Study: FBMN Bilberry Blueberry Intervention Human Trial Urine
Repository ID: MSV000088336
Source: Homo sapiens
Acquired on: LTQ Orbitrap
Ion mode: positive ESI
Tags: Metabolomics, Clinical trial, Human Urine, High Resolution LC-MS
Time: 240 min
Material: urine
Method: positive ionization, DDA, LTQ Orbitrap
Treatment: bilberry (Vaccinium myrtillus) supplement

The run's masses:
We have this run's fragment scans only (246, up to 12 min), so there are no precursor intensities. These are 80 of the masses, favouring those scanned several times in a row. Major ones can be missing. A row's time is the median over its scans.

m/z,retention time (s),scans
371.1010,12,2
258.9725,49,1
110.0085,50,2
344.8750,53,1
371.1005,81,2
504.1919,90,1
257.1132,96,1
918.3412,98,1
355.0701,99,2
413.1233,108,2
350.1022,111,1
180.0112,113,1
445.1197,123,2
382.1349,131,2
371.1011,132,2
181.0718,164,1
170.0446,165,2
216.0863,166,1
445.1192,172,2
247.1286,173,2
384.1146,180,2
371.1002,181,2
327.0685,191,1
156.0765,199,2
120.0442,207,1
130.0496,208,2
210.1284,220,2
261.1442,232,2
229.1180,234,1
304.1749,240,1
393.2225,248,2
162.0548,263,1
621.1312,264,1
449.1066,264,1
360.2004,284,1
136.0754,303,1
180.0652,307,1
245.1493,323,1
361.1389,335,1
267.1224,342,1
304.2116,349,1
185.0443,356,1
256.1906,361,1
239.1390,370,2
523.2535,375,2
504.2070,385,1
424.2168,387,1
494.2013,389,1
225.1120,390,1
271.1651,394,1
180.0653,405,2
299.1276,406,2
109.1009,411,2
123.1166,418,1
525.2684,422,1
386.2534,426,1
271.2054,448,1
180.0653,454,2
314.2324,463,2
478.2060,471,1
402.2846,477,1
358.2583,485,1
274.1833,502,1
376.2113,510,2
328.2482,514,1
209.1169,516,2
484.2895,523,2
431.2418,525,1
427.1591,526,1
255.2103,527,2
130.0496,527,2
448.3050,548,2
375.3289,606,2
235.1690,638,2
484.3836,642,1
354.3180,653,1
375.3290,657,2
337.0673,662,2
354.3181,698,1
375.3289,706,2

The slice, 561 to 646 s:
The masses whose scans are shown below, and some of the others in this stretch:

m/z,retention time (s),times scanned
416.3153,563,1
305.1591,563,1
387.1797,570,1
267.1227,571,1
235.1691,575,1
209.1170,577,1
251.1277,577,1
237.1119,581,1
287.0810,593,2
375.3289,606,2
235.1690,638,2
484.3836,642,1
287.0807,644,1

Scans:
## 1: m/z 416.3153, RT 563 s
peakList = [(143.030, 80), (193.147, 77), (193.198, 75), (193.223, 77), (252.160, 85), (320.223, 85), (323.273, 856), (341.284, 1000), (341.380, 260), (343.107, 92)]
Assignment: [M+H-H2O]+ of C26H43NO4: Glycolithocholic acid, CC(CCC(=O)NCC(=O)O)C1CCC2C3CCC4CC(O)CCC4(C)C3CCC12C, or an isomer much like it. Likely class: Steroids and steroid derivatives.
Peaks:
m/z 252.160 C14H22NO3+
m/z 323.273 C24H35+ (C2H7NO3 lost)
m/z 341.284 C24H37O+ (C2H5NO2 lost)
Ranked candidates for C26H43NO4 [M+H-H2O]+:
31% Glycolithocholic acid, CC(CCC(=O)NCC(=O)O)C1CCC2C3CCC4CC(O)CCC4(C)C3CCC12C
69% none of these

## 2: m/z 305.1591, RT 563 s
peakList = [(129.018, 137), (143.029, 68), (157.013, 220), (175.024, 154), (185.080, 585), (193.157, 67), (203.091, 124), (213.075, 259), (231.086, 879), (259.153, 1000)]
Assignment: C14H25O7+; most likely C14H24O7 as [M+H]+. No structure assigned.
Peaks:
m/z 129.018 C5H5O4+
m/z 157.013 C6H5O5+
m/z 175.024 C6H7O6+
m/z 185.080 C9H13O4+
m/z 203.091 C9H15O5+
m/z 231.086 C10H15O6+ (C4H10O lost)
m/z 259.153 C13H23O5+ (CH2O2 lost)
Ranked candidates for C14H24O7 [M+H]+:
46% 5-butoxy-3-butoxycarbonyl-3-hydroxy-5-oxopentanoic acid, CCCCOC(=O)CC(O)(CC(=O)O)C(=O)OCCCC
12% 1,3-Dibutyl citrate, CCCCOC(=O)CC(O)(CC(=O)OCCCC)C(=O)O
42% none of these

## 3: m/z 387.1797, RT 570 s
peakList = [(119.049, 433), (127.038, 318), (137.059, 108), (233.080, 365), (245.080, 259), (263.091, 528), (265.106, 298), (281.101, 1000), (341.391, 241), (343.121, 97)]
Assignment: Best ion formula, uncertain: C22H27O6+.
Peaks:
m/z 119.049 C8H7O+
m/z 127.038 C6H7O3+
m/z 137.059 C8H9O2+
m/z 233.080 C13H13O4+
m/z 245.080 C14H13O4+
m/z 263.091 C14H15O5+
m/z 265.106 C14H17O5+
m/z 281.101 C14H17O6+

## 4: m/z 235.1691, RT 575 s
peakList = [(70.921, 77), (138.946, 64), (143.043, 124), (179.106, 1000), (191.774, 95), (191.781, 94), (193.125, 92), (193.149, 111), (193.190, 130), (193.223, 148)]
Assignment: Ion formula C15H23O2+; adduct and structure open.
Peaks:
m/z 179.106 C11H15O2+ (C4H8 lost)

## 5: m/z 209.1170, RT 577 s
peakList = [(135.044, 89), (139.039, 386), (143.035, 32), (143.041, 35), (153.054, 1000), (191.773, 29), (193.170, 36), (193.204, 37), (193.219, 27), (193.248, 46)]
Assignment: C12H17O3+; most likely C12H16O3 as [M+H]+. No structure assigned.
Peaks:
m/z 135.044 C8H7O2+ (C4H10O lost)
m/z 139.039 C7H7O3+ (C5H10 lost)
m/z 153.054 C8H9O3+ (C4H8 lost)

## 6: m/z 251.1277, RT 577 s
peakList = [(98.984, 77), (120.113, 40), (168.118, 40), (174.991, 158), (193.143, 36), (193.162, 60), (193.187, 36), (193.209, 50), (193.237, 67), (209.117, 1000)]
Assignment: Best ion formula, uncertain: C14H19O4+.
Peaks:
m/z 209.117 C12H17O3+ (C2H2O lost)
Ranked candidates:
12% CCCCCc1oc(CCC(=O)O)c(C(=O)O)c1C as [M+H-H2O]+
4% Trichorin B, COc1ccc(C=C(C)C)c(OC(C)=O)c1OC as [M+H]+
84% none of these

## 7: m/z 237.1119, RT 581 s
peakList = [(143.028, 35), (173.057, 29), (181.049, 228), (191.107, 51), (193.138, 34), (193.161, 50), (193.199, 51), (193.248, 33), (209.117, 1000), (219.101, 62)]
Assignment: Ion formula C13H17O4+; adduct and structure open. This scan alone may not settle the call.
Peaks:
m/z 181.049 C9H9O4+ (C4H8 lost)
m/z 191.107 C12H15O2+ (CH2O2 lost)
m/z 209.117 C12H17O3+ (CO lost)
m/z 219.101 C13H15O3+ (H2O lost)

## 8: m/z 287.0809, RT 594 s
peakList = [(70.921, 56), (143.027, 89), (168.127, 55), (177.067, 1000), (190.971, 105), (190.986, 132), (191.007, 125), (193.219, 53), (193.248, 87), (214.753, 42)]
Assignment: Best ion formula, uncertain: C9H21O6P2+. This scan alone may not settle the call.
Peaks:
m/z 177.067 C7H14O3P+
m/z 190.986 C2H9O6P2+ (C7H12 lost)
Ranked candidates for C9H20O6P2 [M+H]+:
29% CCC1(COP(C)(=O)OC)COP(C)(=O)OC1
71% none of these

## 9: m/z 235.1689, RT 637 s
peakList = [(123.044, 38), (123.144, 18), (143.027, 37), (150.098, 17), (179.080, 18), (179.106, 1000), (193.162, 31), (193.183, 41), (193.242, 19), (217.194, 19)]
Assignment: C15H23O2+; most likely C15H22O2 as [M+H]+. No structure assigned.
Peaks:
m/z 179.106 C11H15O2+ (C4H8 lost)
Ranked candidates for C15H22O2 [M+H]+:
4% butan-2-yl 4-tert-butylbenzoate, CCC(C)OC(=O)c1ccc(C(C)(C)C)cc1
4% butyl 4-tert-butylbenzoate, CCCCOC(=O)c1ccc(C(C)(C)C)cc1
3% butyl 4-(2-methylpropyl)benzoate, CCCCOC(=O)c1ccc(CC(C)C)cc1
89% none of these

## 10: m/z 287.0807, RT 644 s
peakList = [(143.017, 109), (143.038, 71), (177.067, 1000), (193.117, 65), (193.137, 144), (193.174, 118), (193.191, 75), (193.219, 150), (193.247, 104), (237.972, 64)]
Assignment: Best ion formula, uncertain: C9H21O6P2+. This scan alone may not settle the call.
Peaks:
m/z 177.067 C7H14O3P+
Ranked candidates for C9H20O6P2 [M+H]+:
29% CCC1(COP(C)(=O)OC)COP(C)(=O)OC1
71% none of these

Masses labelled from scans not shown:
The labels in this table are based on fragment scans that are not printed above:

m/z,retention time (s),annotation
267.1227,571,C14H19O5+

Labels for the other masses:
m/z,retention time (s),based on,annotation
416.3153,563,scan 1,"Glycolithocholic acid or an isomer, C26H43NO4 [M+H-H2O]+"
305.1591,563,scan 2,probably C14H24O7 [M+H]+
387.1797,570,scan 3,tentatively C22H27O6+
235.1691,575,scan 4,C15H23O2+
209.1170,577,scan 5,probably C12H16O3 [M+H]+
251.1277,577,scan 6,tentatively C14H19O4+
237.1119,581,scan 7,probably C13H17O4+
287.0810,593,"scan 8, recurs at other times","tentatively C9H21O6P2+ (perhaps background, or a peak's tail)"
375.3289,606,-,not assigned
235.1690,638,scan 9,probably C15H22O2 [M+H]+
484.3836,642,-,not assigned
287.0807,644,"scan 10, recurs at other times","tentatively C9H21O6P2+ (perhaps background, or a peak's tail)"